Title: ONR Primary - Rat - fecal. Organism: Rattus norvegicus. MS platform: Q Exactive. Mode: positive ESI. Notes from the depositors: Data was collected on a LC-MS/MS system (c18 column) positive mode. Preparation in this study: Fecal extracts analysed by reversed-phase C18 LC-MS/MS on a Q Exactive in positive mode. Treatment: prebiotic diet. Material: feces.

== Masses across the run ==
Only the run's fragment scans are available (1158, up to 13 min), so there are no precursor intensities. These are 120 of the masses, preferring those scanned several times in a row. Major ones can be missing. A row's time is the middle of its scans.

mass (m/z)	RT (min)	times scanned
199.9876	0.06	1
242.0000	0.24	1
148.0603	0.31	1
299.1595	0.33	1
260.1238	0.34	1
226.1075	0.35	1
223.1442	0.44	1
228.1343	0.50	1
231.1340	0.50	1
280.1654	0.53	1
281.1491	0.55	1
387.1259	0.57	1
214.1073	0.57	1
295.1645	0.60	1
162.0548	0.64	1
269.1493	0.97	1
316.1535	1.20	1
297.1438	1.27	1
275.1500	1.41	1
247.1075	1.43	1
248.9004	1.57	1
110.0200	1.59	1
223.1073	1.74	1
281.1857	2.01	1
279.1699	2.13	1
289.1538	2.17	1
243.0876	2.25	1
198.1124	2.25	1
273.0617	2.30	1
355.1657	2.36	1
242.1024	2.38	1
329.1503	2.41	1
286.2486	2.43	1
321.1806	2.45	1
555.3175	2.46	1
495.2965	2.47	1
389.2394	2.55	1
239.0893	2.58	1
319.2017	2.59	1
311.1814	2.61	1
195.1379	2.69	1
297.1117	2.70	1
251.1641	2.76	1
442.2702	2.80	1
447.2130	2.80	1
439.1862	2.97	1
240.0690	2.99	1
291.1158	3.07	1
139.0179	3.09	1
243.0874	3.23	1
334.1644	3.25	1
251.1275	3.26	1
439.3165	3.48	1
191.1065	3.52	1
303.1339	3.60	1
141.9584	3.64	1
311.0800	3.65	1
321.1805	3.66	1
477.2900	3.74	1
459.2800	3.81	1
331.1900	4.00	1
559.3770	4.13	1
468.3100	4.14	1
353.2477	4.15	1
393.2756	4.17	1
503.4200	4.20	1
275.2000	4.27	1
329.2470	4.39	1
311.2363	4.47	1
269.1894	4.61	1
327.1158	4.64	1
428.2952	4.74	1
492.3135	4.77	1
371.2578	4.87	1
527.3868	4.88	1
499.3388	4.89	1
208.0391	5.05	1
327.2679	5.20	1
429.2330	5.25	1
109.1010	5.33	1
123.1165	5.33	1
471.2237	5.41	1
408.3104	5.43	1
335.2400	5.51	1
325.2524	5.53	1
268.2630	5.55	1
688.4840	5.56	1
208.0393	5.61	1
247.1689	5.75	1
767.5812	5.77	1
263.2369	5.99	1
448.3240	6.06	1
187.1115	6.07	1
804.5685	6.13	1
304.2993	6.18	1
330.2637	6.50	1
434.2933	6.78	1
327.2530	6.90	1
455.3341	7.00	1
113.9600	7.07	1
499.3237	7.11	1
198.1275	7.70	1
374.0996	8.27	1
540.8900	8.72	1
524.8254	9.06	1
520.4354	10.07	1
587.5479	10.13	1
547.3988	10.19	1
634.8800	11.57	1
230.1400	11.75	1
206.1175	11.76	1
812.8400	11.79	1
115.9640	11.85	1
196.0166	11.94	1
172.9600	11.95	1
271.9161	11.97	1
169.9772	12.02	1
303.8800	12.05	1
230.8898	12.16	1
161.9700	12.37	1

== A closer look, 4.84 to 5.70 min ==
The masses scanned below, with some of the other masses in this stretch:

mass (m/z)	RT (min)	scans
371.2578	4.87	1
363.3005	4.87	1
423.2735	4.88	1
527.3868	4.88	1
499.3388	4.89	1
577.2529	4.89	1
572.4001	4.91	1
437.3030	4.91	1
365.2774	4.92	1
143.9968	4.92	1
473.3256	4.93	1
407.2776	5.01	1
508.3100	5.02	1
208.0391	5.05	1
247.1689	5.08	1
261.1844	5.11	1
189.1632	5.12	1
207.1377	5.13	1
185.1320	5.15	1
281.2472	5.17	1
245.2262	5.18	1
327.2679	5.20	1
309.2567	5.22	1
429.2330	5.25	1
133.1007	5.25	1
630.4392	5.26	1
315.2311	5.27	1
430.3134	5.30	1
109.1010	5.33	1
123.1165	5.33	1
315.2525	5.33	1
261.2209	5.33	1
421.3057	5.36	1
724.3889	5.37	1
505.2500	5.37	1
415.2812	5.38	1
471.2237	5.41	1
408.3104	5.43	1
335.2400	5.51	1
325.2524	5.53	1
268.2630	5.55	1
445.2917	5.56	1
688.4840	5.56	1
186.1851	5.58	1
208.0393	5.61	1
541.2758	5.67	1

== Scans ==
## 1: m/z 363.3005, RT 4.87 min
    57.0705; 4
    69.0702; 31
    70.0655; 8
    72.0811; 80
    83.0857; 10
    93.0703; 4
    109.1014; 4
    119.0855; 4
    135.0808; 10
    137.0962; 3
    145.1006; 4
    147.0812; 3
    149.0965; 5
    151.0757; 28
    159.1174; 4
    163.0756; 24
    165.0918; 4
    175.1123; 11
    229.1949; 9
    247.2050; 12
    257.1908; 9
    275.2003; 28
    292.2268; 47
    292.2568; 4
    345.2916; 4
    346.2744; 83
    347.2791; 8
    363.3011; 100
Likely formula C22H38N2O2 ([M+H]+, ion C22H39N2O2+).
Peak formulas, by exact mass: 363.3011: precursor; 346.2744: C22H36NO2+ (loss of NH3); 345.2916: C22H37N2O+ (loss of H2O); 292.2268: C18H30NO2+ (loss of C4H9N); 275.2003: C18H27O2+ (loss of C4H12N2); 247.2050: C17H27O+ (loss of C5H12N2O); 229.1949: C17H25+ (loss of C5H14N2O2); 175.1123: C12H15O+ (loss of C10H24N2O); 165.0918: C10H13O2+ (loss of C12H26N2); 163.0756: C10H11O2+; 159.1174: C12H15+; 151.0757: C9H11O2+; 149.0965: C10H13O+; 147.0812: C10H11O+; 145.1006: C11H13+; 135.0808: C9H11O+; 119.0855: C9H11+; 109.1014: C8H13+; 93.0703: C7H9+; 83.0857: C6H11+; 72.0811: C4H10N+; 70.0655: C4H8N+; 69.0702: C5H9+; 57.0705: C4H9+

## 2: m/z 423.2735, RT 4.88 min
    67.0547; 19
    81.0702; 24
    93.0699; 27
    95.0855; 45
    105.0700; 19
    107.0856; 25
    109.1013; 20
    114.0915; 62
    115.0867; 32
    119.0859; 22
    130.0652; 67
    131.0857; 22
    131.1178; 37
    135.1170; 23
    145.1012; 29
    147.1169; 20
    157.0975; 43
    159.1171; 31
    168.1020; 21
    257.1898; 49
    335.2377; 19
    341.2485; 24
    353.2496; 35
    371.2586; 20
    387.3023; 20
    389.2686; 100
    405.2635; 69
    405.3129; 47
Likely formula C24H38O6 ([M+H]+, ion C24H39O6+). This scan alone may not settle the call.
Peak formulas, by exact mass: 405.2635: C24H37O5+ (loss of H2O); 341.2485: C23H33O2+; 257.1898: C18H25O+ (loss of C6H14O5); 159.1171: C12H15+; 147.1169: C11H15+; 145.1012: C11H13+; 135.1170: C10H15+; 131.0857: C10H11+; 119.0859: C9H11+; 109.1013: C8H13+; 107.0856: C8H11+; 105.0700: C8H9+; 95.0855: C7H11+; 93.0699: C7H9+; 81.0702: C6H9+; 67.0547: C5H7+

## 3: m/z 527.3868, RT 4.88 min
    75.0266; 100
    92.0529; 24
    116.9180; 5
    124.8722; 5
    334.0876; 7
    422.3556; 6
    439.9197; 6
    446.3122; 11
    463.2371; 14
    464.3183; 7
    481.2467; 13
Ion formula probably C29H55N2O4S+. This scan alone may not settle the call.
Peak formulas, by exact mass: 464.3183: C27H46NO3S+; 92.0529: C3H10NS+; 75.0266: C3H7S+

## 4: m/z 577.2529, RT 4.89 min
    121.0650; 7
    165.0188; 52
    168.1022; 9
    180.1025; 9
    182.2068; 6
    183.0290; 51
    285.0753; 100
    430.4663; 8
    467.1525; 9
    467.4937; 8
Best formula C33H34F2N2O5 as [M+H]+; not identified further.
Peak formulas, by exact mass: 285.0753: C16H13O5+; 183.0290: C8H7O5+; 121.0650: C8H9O+

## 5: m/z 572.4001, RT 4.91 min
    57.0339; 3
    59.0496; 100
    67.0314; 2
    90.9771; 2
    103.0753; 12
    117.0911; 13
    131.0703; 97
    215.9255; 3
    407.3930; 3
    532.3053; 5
Likely formula C27H54O11 ([M+NH4]+, ion C27H58NO11+).
Peak formulas, by exact mass: 131.0703: C6H11O3+; 117.0911: C6H13O2+; 103.0753: C5H11O2+; 59.0496: C3H7O+
Chance of each structure for C27H54O11 [M+NH4]+: 10% CC(O)COC(C)COC(C)COC(C)COC(C)COC(C)COC(C)COC(C)COC(C)C(=O)O (in silico); 8% CC(O)COC(C)COC(C)COC(C)C(=O)OC(C)COC(C)COC(C)COC(C)COC(C)CO; 7% CC(O)COC(C)COC(C)COC(C)COC(C)COC(C)COC(C)COC(C)COCCC(=O)O; 75% other

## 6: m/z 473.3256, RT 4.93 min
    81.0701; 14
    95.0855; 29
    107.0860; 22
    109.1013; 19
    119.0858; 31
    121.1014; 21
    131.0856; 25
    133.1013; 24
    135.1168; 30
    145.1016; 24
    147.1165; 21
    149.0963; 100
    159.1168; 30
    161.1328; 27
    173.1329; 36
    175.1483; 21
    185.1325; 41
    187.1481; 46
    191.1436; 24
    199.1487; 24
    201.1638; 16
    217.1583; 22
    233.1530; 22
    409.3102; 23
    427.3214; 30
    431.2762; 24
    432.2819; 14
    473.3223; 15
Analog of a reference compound (C=C(C)C1CCC2(C(=O)O)CCC3(C)C(CCC4C5(C)CCC(=O)C(C)(C)C5C(O)CC43C)C12); mass difference +1.9793, +O -CH2. Formula C29H44O5, [M+H]+. The scaffold is a hypothesis.
Peak formulas, by exact mass: 473.3223: precursor; 409.3102: C28H41O2+ (loss of CH2O2 + H2O); 233.1530: C15H21O2+; 217.1583: C15H21O+; 201.1638: C15H21+; 199.1487: C15H19+; 191.1436: C13H19O+; 187.1481: C14H19+; 185.1325: C14H17+; 175.1483: C13H19+; 173.1329: C13H17+; 161.1328: C12H17+; 159.1168: C12H15+; 149.0963: C10H13O+; 147.1165: C11H15+; 145.1016: C11H13+; 135.1168: C10H15+; 133.1013: C10H13+; 131.0856: C10H11+; 121.1014: C9H13+; 119.0858: C9H11+; 109.1013: C8H13+; 107.0860: C8H11+; 95.0855: C7H11+; 81.0701: C6H9+

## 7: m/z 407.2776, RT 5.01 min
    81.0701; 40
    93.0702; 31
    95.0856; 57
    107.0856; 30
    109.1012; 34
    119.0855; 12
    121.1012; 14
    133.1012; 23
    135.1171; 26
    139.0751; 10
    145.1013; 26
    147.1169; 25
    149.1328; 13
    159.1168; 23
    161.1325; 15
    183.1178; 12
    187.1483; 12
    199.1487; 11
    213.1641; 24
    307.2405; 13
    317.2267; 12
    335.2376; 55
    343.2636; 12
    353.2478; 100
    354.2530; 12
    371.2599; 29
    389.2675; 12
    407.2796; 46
Likely formula C24H38O5 ([M+H]+, ion C24H39O5+).
Peak formulas, by exact mass: 407.2796: precursor; 389.2675: C24H37O4+ (loss of H2O); 371.2599: C24H35O3+ (loss of 2 H2O); 353.2478: C24H33O2+ (loss of 3 H2O); 343.2636: C23H35O2+ (loss of CH2O2 + H2O); 335.2376: C24H31O+; 317.2267: C24H29+; 213.1641: C16H21+ (loss of C8H18O5); 199.1487: C15H19+; 187.1483: C14H19+; 183.1178: C14H15+; 161.1325: C12H17+; 159.1168: C12H15+; 149.1328: C11H17+; 147.1169: C11H15+; 145.1013: C11H13+; 139.0751: C8H11O2+; 135.1171: C10H15+; 133.1012: C10H13+; 121.1012: C9H13+; 119.0855: C9H11+; 109.1012: C8H13+; 107.0856: C8H11+; 95.0856: C7H11+; 93.0702: C7H9+; 81.0701: C6H9+
Chance of each structure for C24H38O5 [M+H]+: 14% CC(CCC(=O)O)C1CCC2C3C(=O)C(O)C4CC(O)CCC4(C)C3CCC12C; 6% 3alpha,12beta-Dihydroxy-11-oxo-5beta-cholan-24-oic Acid, CC(CCC(=O)O)C1CCC2C3CCC4CC(O)CCC4(C)C3C(=O)C(O)C12C; 4% 7-Ketodeoxycholic acid, CC(CCC(=O)O)C1CCC2C3C(=O)CC4CC(O)CCC4(C)C3CC(O)C12C; 4% CC(CCC(=O)O)C1CCC2C3CCC4CC(O)CCC4(C)C3CC(=O)OC12C; 72% other

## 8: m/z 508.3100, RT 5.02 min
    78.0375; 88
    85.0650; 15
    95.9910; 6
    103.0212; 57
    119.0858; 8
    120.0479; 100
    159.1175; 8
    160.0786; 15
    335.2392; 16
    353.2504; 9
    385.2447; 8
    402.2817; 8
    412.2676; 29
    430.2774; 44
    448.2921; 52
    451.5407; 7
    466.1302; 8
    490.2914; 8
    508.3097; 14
Formula candidates: C28H46NO5S+ 0.15. By mass alone: 159.1175 C12H15+, 119.0858 C9H11+, 85.0650 C5H9O+.

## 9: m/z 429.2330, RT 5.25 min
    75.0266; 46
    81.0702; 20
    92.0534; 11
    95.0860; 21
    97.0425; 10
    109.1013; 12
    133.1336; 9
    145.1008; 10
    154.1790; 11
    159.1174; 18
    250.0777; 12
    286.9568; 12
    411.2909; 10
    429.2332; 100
By mass alone: 159.1174 C12H15+, 145.1008 C11H13+, 133.1336 C6H17N2O+, 109.1013 C8H13+, 95.0860 C7H11+, 81.0702 C6H9+.

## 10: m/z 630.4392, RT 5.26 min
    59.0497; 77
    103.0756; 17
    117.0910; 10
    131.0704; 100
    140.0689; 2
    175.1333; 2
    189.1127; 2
Likely formula C30H60O12 ([M+NH4]+, ion C30H64NO12+).
Peak formulas, by exact mass: 131.0704: C6H11O3+; 117.0910: C6H13O2+; 103.0756: C5H11O2+; 59.0497: C3H7O+
Chance of each structure for C30H60O12 [M+NH4]+: 11% CC(O)COC(C)COC(C)COC(C)COC(C)COC(C)COC(C)COC(C)COC(C)COC(C)C(=O)O (in silico); 4% CC(O)COC(C)COC(C)COC(C)COC(C)COC(C)COC(C)COC(C)COC(C)COCCC(=O)O; 85% other

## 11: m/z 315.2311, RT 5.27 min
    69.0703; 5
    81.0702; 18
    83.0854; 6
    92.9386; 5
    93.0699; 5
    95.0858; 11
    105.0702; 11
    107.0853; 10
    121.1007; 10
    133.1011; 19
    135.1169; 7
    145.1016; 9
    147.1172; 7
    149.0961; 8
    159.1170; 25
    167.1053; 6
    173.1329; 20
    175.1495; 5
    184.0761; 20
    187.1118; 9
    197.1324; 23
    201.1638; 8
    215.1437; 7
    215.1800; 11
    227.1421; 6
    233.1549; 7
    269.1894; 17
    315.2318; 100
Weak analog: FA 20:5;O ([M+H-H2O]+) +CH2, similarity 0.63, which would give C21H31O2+. Formula candidates: C21H31O2+ 0.77. Assuming C21H31O2+: assigned product ions: 269.1894 C19H25O+, 215.1800 C16H23+, 215.1437 C15H19O+, 201.1638 C15H21+, 197.1324 C15H17+, 187.1118 C13H15O+, 173.1329 C13H17+, 159.1170 C12H15+, 149.0961 C10H13O+, 147.1172 C11H15+, 145.1016 C11H13+, 135.1169 C10H15+, 133.1011 C10H13+, 121.1007 C9H13+, 107.0853 C8H11+, 105.0702 C8H9+, 95.0858 C7H11+, 93.0699 C7H9+, 83.0854 C6H11+, 81.0702 C6H9+, 69.0703 C5H9+. Precursor loses C2H6O to 269.1894.

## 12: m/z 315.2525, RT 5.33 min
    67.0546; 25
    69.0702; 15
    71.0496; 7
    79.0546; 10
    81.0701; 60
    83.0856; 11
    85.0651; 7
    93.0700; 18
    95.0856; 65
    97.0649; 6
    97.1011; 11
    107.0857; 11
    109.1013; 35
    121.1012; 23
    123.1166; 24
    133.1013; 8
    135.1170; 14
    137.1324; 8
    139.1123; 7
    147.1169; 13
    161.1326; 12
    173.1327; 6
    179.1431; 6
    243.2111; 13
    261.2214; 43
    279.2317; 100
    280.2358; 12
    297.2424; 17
Likely formula C18H34O4 ([M+H]+, ion C18H35O4+).
Peak formulas, by exact mass: 297.2424: C18H33O3+ (loss of H2O); 279.2317: C18H31O2+ (loss of 2 H2O); 261.2214: C18H29O+ (loss of 3 H2O); 243.2111: C18H27+; 173.1327: C13H17+; 161.1326: C12H17+; 147.1169: C11H15+; 139.1123: C9H15O+ (loss of C9H20O3); 137.1324: C10H17+ (loss of C8H18O4); 135.1170: C10H15+; 133.1013: C10H13+; 123.1166: C9H15+ (loss of C9H20O4); 121.1012: C9H13+; 109.1013: C8H13+; 107.0857: C8H11+; 97.1011: C7H13+; 97.0649: C6H9O+; 95.0856: C7H11+; 93.0700: C7H9+; 85.0651: C5H9O+; 83.0856: C6H11+; 81.0701: C6H9+; 79.0546: C6H7+; 71.0496: C4H7O+; 69.0702: C5H9+; 67.0546: C5H7+
Chance of each structure for C18H34O4 [M+H]+: 10% 18-hydroxy-(9,10)-epoxy-octadecanoate, O=C(O)CCCCCCCC1OC1CCCCCCCCO; 90% other

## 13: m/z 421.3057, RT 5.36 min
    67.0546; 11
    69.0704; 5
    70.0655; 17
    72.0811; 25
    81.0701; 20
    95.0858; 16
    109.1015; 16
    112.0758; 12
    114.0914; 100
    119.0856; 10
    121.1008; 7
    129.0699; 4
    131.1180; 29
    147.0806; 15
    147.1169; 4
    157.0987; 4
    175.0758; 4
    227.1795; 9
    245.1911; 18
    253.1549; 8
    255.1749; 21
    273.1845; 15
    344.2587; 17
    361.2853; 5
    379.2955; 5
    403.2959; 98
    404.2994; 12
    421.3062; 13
Likely formula C24H40N2O4 ([M+H]+, ion C24H41N2O4+).
Peak formulas, by exact mass: 421.3062: precursor; 403.2959: C24H39N2O3+ (loss of H2O); 379.2955: C22H39N2O3+ (loss of C2H2O); 361.2853: C22H37N2O2+ (loss of C2H4O2); 344.2587: C22H34NO2+ (loss of C2H7NO2); 273.1845: C18H25O2+ (loss of C6H16N2O2); 253.1549: C13H21N2O3+ (loss of C11H20O); 245.1911: C17H25O+ (loss of C7H16N2O3); 227.1795: C17H23+ (loss of C7H18N2O4); 175.0758: C11H11O2+; 147.1169: C11H15+; 147.0806: C10H11O+; 131.1180: C6H15N2O+; 129.0699: C10H9+; 121.1008: C9H13+; 119.0856: C9H11+; 114.0914: C6H12NO+; 112.0758: C6H10NO+; 109.1015: C8H13+; 95.0858: C7H11+; 81.0701: C6H9+; 72.0811: C4H10N+; 70.0655: C4H8N+; 69.0704: C5H9+; 67.0546: C5H7+

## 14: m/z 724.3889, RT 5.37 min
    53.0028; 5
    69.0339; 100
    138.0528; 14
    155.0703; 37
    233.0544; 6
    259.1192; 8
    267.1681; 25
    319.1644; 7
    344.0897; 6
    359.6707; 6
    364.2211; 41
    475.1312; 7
Likely formula C36H55N5O9 ([M+Na]+, ion C36H55N5NaO9+). This ion alone may not settle the call.
Peak formulas, by exact mass: 364.2211: C17H31N3NaO4+; 267.1681: C12H24N2NaO3+; 259.1192: C13H15N4O2+; 155.0703: C8H11O3+; 138.0528: C5H9NNaO2+; 69.0339: C4H5O+; 53.0028: C3HO+

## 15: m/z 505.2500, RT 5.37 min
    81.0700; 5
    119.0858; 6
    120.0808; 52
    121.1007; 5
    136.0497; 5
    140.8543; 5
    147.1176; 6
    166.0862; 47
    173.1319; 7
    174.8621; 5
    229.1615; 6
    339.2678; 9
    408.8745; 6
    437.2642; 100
By mass alone: 173.1319 C13H17+, 147.1176 C11H15+, 120.0808 C8H10N+, 119.0858 C9H11+. Commonly read as 120.0808 (phenylalanine immonium), though other structures fit.

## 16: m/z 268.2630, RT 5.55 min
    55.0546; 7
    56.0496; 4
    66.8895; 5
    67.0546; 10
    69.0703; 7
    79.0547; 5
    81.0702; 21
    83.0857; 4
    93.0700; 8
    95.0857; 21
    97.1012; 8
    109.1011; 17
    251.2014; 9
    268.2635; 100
Likely formula C17H33NO ([M+H]+, ion C17H34NO+).
Peak formulas, by exact mass: 268.2635: precursor; 109.1011: C8H13+ (loss of C9H21NO); 97.1012: C7H13+ (loss of C10H21NO); 95.0857: C7H11+ (loss of C10H23NO); 93.0700: C7H9+; 83.0857: C6H11+ (loss of C11H23NO); 81.0702: C6H9+ (loss of C11H25NO); 79.0547: C6H7+; 69.0703: C5H9+ (loss of C12H25NO); 67.0546: C5H7+; 56.0496: C3H6N+; 55.0546: C4H7+

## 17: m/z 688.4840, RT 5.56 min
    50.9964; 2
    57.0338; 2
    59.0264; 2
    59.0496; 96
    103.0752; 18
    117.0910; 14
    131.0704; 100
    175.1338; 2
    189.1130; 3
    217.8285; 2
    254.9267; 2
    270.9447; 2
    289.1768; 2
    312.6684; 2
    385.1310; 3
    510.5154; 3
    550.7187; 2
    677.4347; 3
Likely formula C33H66O13 ([M+NH4]+, ion C33H70NO13+). Likely class: Organooxygen compounds.
Peak formulas, by exact mass: 131.0704: C6H11O3+; 117.0910: C6H13O2+; 103.0752: C5H11O2+; 59.0496: C3H7O+
Chance of each structure for C33H66O13 [M+NH4]+: 10% CC(O)COC(C)COC(C)COC(C)COC(C)COC(C)COC(C)COC(C)COC(C)COC(C)COC(C)C(=O)O (in silico); 8% CC(O)COC(C)COC(C)COC(C)COC(C)COC(C)COC(C)COC(C)COC(C)COC(C)COCCC(=O)O; 82% other

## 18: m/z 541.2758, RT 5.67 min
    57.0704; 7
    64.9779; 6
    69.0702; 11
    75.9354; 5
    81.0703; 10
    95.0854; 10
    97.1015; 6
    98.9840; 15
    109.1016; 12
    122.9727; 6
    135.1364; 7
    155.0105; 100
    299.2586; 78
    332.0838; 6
A weak lead: LPI 15:0, C24H47O12P, [M+H-H2O]+.
Peak formulas, by exact mass: 299.2586: C18H35O3+; 155.0105: C3H8O5P+; 109.1016: C8H13+; 98.9840: H4O4P+; 97.1015: C7H13+; 95.0854: C7H11+; 81.0703: C6H9+; 69.0702: C5H9+; 57.0704: C4H9+

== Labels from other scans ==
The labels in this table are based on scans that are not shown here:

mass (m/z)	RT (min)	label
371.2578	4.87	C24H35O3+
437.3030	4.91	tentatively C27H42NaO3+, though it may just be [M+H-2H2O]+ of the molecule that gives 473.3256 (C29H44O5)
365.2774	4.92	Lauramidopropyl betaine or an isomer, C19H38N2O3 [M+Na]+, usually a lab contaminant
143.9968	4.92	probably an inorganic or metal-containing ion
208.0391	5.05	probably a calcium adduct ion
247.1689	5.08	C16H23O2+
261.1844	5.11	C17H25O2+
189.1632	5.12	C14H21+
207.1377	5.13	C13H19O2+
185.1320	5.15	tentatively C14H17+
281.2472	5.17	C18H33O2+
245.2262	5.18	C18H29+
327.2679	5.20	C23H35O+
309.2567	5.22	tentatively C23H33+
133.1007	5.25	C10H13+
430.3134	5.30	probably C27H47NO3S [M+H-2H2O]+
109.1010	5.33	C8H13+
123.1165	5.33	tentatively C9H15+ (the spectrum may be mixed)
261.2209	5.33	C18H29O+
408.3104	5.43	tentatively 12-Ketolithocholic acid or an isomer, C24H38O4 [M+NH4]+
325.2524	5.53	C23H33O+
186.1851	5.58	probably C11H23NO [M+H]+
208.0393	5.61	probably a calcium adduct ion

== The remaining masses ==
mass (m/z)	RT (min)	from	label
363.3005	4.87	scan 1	probably C22H38N2O2 [M+H]+
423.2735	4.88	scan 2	probably C24H38O6 [M+H]+
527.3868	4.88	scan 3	tentatively C29H55N2O4S+
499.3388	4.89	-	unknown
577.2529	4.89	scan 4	probably C33H34F2N2O5 [M+H]+
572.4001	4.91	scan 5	probably C27H54O11 [M+NH4]+
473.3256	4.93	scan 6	probably C29H44O5 [M+H]+
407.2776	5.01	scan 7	probably C24H38O5 [M+H]+
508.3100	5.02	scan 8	unknown
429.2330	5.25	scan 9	unknown
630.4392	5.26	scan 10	probably C30H60O12 [M+NH4]+
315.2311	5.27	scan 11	unknown
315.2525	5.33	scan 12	probably C18H34O4 [M+H]+
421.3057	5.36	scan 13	probably C24H40N2O4 [M+H]+
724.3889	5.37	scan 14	probably C36H55N5O9 [M+Na]+
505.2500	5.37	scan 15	unknown
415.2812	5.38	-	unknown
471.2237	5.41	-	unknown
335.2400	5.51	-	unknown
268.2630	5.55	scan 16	probably C17H33NO [M+H]+
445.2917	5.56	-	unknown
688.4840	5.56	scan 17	probably C33H66O13 [M+NH4]+
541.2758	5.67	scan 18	tentatively LPI 15:0, C24H47O12P [M+H-H2O]+